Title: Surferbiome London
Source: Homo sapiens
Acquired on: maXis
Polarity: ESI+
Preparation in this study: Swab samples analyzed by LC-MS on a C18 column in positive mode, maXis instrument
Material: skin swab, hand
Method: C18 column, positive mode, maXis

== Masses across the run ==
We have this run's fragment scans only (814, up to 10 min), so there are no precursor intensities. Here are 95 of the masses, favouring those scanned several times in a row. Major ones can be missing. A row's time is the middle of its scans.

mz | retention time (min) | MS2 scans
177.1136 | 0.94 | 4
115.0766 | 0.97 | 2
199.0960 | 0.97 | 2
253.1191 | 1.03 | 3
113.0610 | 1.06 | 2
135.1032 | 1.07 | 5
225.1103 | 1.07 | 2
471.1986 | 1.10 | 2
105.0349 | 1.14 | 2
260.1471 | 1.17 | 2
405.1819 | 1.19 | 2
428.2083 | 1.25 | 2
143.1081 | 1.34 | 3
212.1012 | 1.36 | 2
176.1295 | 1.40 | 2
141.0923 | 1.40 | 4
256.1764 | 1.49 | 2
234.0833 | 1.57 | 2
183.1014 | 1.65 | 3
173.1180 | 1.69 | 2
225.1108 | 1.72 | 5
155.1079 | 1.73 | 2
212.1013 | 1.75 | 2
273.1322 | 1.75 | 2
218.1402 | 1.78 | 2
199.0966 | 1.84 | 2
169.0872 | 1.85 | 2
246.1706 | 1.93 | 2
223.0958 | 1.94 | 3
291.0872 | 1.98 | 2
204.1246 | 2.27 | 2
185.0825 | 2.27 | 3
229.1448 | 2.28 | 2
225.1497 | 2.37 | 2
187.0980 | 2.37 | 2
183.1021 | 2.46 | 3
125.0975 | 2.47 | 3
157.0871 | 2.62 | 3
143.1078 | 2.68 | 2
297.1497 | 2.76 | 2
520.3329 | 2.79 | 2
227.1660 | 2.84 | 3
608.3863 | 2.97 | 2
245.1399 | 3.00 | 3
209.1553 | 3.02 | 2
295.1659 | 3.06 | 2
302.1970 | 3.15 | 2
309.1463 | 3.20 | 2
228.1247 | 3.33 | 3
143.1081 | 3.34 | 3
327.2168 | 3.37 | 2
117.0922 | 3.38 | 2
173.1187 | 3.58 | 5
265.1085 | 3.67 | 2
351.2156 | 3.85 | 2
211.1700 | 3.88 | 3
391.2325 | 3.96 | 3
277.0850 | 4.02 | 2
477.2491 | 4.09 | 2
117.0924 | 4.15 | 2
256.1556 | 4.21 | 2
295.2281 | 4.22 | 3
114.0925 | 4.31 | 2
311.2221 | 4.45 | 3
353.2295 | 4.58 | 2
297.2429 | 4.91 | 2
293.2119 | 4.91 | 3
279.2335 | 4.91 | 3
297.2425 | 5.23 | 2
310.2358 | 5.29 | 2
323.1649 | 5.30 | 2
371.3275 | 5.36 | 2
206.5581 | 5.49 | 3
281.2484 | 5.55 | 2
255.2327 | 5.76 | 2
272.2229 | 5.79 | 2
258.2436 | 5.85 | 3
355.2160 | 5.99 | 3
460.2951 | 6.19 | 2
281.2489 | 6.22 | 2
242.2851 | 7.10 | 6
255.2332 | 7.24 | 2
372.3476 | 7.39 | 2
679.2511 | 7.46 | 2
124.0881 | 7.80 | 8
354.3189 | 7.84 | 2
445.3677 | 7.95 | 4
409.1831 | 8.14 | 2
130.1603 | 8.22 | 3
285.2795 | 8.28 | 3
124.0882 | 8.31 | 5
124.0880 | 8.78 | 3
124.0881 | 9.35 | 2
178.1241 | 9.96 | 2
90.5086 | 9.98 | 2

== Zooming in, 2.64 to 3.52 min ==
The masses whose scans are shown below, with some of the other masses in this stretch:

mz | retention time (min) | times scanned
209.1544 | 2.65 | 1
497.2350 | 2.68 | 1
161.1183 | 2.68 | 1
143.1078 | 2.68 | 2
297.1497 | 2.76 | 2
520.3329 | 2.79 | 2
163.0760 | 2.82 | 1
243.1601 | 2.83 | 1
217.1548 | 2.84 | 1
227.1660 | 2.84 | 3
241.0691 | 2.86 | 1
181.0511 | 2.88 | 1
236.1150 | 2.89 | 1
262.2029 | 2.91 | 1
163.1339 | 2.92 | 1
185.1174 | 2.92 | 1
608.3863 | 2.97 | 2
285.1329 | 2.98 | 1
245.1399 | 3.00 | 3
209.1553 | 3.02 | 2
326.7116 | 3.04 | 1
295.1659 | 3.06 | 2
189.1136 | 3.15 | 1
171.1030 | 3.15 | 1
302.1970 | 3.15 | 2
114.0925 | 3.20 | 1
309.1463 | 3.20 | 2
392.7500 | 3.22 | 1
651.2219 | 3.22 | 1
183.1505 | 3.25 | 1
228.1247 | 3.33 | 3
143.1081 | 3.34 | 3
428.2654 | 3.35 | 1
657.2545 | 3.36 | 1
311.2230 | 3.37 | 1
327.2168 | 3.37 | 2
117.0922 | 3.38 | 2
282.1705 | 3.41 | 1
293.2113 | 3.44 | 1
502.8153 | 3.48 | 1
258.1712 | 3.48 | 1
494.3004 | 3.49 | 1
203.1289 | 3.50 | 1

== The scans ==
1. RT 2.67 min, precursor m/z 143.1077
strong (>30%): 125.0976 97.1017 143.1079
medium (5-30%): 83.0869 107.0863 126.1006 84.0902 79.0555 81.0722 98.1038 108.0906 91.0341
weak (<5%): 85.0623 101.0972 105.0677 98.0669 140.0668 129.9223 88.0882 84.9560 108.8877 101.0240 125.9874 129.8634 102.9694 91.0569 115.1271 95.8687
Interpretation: Neutral losses: H2O to 125.0976, 2 H2O to 107.0863, CH2O2 to 97.1017, C2H4O2 to 83.0869. Fragments with one fitting formula: 97.1017 C7H13+. No formula scored well. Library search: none.

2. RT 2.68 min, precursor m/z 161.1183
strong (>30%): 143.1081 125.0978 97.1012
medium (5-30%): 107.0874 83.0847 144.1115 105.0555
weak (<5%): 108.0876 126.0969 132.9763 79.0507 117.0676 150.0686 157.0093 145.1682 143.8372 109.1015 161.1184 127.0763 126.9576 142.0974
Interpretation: Tentative composition C8H17O3+. A better scan would help confirm this.

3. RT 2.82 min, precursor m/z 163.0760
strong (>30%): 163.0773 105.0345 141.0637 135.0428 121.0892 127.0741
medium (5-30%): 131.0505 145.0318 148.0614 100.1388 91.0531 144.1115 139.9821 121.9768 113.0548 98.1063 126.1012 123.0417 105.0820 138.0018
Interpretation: Neutral losses: C2H4 to 135.0428. Fragments with one fitting formula: 91.0531 C7H7+. Commonly read as 91.0531 (benzyl or tropylium), though other structures fit. No formula scored well. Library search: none.

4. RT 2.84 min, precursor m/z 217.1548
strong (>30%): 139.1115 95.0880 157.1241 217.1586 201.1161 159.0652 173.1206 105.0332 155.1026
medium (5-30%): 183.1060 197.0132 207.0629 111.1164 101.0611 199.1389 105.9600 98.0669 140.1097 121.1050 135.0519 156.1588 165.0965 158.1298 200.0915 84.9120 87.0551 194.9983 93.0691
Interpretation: Fragments with one fitting formula: 139.1115 C9H15O+, 111.1164 C8H15+, 93.0691 C7H9+, 87.0551 C3H7N2O+. No formula scored well. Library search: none.

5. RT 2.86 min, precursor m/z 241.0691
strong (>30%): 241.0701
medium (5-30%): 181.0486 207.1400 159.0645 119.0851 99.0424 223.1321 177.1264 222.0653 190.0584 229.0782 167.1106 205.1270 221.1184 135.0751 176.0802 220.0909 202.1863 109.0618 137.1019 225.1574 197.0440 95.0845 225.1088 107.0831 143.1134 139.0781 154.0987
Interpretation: Fragments with one fitting formula: 95.0845 C7H11+. No formula scored well. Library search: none.

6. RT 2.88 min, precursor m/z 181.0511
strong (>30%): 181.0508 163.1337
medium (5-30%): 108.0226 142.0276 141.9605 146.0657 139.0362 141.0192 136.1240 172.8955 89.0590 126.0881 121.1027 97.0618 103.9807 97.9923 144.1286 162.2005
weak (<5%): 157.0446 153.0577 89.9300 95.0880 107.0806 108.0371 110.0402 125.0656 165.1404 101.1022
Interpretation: Fragments with one fitting formula: 107.0806 C3H11N2O2+, 89.0590 C4H9O2+. Commonly read as 89.0590 (polyethylene glycol unit), though other structures fit. No formula scored well. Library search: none.

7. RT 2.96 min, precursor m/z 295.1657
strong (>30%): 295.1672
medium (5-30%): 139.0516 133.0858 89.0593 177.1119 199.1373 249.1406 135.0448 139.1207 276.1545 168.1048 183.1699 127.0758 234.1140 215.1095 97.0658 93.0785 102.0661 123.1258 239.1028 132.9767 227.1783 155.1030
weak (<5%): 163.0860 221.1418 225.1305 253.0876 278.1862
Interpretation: Neutral losses: C4H8 to 239.1028. Fragments with one fitting formula: 133.0858 C6H13O3+, 127.0758 C7H11O2+, 89.0593 C4H9O2+. Commonly read as 133.0858 (polyethylene glycol unit), 89.0593 (polyethylene glycol unit), though other structures fit. No formula scored well. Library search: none.

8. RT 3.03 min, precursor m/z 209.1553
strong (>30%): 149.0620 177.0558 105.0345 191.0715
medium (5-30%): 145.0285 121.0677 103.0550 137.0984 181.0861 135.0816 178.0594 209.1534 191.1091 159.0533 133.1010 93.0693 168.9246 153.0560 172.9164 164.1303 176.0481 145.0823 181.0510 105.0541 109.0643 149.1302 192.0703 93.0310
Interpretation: Composition C13H21O2+; not identified further. A better scan would help confirm this.

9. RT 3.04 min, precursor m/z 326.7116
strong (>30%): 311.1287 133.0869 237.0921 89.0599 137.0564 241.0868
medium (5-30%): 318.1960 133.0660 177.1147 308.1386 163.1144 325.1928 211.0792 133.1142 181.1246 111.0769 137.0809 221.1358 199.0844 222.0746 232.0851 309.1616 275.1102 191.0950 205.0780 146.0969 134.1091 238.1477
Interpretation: Fragments with one fitting formula: 89.0599 C4H9O2+. Commonly read as 89.0599 (polyethylene glycol unit), though other structures fit. No formula scored well. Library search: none.

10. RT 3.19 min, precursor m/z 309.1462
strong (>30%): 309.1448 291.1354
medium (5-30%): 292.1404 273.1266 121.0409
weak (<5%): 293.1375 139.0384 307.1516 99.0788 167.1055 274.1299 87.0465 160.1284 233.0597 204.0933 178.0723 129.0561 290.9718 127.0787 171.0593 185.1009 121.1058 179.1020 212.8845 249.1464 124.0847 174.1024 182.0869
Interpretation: Neutral losses: H2O to 291.1354. Candidate ion formulas, none certain: C13H26O6P+, score 0.87. Top candidate: [M+H]+ of C13H25O6P. If C13H26O6P+: assigned product ions: 291.1354 C13H24O5P+, 167.1055 C10H15O2+, 139.0384 C7H7O3+. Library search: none.

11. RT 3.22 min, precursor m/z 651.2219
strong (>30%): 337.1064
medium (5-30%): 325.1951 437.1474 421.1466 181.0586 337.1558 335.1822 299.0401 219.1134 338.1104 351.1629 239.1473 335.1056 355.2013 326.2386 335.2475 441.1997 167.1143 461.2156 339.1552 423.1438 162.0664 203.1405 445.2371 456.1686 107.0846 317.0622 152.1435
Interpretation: Fragments with one fitting formula: 152.1435 C10H18N+, 107.0846 C8H11+. No formula scored well. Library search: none.

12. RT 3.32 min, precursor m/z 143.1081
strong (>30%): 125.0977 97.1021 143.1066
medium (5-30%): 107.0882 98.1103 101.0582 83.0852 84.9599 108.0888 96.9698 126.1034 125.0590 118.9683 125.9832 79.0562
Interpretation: Neutral losses: H2O to 125.0977, CH2O2 to 97.1021. Fragments with one fitting formula: 83.0852 C6H11+. No formula scored well. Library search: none.

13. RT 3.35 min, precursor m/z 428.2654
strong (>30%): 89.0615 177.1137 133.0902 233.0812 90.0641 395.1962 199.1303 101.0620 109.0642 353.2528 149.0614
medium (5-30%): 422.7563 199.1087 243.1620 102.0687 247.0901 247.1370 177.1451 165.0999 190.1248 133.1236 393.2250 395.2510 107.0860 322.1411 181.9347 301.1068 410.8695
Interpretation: Tentative composition C22H38NO7+. The call may need more than this one scan. Some main peaks are unassigned, so the spectrum may be mixed.

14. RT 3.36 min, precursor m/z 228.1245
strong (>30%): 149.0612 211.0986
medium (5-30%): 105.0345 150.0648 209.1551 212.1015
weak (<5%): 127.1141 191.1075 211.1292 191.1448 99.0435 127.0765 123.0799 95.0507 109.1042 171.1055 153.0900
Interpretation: Composition C11H18NO4+; not identified further. A better scan would help confirm this.

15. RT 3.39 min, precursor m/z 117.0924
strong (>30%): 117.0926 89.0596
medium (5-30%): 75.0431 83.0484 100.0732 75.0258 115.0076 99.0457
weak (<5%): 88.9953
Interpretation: Neutral losses: C2H4 to 89.0596. Fragments with one fitting formula: 89.0596 C4H9O2+. Commonly read as 89.0596 (polyethylene glycol unit), though other structures fit. No formula scored well. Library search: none.

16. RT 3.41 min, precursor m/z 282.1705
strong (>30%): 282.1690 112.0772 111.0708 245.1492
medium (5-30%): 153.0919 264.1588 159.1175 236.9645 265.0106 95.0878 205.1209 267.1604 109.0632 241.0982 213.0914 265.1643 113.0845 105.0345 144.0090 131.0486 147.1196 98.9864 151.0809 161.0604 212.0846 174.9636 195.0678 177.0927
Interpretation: Tentative composition C15H24NO4+.

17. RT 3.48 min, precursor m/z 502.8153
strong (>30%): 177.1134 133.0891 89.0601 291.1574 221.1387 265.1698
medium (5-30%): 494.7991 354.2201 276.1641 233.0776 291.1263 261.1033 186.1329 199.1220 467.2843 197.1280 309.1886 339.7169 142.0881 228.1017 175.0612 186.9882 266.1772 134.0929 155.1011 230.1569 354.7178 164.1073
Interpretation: Fragments with one fitting formula: 164.1073 C10H14NO+, 89.0601 C4H9O2+. Commonly read as 89.0601 (polyethylene glycol unit), though other structures fit. No formula scored well. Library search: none.

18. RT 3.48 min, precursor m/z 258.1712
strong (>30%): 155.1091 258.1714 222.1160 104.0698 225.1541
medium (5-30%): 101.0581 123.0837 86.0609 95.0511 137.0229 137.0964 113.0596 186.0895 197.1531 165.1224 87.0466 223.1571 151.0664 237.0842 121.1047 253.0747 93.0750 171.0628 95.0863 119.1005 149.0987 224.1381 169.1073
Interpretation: Fragments with one fitting formula: 137.0964 C9H13O+, 113.0596 C6H9O2+. No formula scored well. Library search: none.

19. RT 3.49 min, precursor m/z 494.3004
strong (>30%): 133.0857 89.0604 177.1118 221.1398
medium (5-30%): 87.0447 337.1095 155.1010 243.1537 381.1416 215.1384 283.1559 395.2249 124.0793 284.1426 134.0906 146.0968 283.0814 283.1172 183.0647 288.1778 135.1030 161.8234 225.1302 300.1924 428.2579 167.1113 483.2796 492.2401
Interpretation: Fragments with one fitting formula: 146.0968 C10H12N+, 133.0857 C6H13O3+. Commonly read as 133.0857 (polyethylene glycol unit), though other structures fit. No formula scored well. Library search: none.

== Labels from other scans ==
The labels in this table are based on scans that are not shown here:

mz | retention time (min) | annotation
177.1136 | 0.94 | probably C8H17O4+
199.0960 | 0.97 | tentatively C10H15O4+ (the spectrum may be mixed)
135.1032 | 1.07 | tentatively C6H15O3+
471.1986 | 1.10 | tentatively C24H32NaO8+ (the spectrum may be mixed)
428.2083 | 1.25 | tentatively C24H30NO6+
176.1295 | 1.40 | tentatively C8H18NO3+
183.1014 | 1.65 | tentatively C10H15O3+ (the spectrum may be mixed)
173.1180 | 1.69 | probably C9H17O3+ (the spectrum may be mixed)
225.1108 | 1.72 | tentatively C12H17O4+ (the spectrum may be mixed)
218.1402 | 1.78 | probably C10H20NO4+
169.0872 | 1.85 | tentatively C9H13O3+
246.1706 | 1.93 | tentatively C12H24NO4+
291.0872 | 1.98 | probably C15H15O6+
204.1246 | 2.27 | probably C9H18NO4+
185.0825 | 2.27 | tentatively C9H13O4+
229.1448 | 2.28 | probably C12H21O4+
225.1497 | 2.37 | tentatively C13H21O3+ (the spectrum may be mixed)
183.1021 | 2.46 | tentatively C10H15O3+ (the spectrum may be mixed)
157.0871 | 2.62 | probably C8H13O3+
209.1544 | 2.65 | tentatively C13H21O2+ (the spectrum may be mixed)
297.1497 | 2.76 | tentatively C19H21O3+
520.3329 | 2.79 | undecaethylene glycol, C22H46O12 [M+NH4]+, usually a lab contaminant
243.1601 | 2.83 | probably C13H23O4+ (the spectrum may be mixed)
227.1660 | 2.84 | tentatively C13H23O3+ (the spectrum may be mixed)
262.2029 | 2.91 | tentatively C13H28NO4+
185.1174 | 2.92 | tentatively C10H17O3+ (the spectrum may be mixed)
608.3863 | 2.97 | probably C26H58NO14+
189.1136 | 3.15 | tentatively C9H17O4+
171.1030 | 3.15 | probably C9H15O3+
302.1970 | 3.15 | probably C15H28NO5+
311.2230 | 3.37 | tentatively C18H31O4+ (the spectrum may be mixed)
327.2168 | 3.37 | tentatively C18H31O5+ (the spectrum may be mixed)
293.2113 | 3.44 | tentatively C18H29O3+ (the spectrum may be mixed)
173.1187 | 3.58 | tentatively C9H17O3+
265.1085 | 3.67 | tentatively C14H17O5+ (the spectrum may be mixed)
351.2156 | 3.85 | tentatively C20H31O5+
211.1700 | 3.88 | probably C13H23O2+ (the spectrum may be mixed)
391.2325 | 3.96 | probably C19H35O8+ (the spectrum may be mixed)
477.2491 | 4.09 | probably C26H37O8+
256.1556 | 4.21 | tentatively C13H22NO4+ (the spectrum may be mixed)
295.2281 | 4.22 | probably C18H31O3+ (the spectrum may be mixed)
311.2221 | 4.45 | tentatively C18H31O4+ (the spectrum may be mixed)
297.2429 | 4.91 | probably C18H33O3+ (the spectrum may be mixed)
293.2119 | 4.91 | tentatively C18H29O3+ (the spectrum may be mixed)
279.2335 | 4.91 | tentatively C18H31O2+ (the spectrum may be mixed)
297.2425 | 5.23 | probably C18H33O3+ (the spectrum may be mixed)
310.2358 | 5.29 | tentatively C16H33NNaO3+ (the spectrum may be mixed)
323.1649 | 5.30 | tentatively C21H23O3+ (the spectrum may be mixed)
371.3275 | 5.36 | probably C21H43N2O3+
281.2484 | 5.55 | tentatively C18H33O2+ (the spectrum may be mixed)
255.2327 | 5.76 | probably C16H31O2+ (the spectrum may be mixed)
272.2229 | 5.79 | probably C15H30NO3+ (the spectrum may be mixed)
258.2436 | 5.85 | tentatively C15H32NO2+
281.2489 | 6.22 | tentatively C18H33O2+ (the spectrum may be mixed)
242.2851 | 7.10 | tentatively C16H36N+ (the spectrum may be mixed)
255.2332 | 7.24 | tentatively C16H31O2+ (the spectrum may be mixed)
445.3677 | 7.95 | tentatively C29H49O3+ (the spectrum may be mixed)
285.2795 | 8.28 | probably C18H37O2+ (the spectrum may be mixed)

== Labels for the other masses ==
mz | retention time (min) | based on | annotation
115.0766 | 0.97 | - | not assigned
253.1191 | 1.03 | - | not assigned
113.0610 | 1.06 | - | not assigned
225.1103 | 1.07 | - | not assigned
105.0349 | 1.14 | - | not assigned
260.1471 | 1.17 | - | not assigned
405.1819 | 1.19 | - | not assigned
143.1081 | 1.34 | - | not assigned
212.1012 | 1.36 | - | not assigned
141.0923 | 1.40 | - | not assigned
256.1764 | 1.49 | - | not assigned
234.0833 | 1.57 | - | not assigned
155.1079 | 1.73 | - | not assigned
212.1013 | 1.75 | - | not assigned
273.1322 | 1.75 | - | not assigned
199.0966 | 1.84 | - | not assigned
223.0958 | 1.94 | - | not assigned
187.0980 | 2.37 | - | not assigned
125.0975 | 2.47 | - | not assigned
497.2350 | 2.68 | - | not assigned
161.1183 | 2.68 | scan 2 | tentatively C8H17O3+
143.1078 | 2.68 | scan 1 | not assigned
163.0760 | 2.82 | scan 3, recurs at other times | not assigned (perhaps background, or a peak's tail)
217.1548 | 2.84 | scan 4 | not assigned
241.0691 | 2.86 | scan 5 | not assigned
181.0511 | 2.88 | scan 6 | not assigned
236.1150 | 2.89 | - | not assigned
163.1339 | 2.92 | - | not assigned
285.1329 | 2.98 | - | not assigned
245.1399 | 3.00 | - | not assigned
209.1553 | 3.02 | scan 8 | probably C13H21O2+
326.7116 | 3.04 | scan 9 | not assigned
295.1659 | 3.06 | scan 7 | not assigned
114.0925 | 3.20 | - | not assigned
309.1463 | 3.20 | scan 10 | not assigned
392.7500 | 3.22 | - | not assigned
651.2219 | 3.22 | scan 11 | not assigned
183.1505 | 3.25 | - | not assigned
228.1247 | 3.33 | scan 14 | probably C11H18NO4+
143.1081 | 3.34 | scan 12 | not assigned
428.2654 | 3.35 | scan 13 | tentatively C22H38NO7+ (the spectrum may be mixed)
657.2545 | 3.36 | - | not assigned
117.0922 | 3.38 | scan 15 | not assigned
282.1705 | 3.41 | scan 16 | tentatively C15H24NO4+
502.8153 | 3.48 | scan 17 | not assigned
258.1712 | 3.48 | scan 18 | not assigned
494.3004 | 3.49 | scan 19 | not assigned
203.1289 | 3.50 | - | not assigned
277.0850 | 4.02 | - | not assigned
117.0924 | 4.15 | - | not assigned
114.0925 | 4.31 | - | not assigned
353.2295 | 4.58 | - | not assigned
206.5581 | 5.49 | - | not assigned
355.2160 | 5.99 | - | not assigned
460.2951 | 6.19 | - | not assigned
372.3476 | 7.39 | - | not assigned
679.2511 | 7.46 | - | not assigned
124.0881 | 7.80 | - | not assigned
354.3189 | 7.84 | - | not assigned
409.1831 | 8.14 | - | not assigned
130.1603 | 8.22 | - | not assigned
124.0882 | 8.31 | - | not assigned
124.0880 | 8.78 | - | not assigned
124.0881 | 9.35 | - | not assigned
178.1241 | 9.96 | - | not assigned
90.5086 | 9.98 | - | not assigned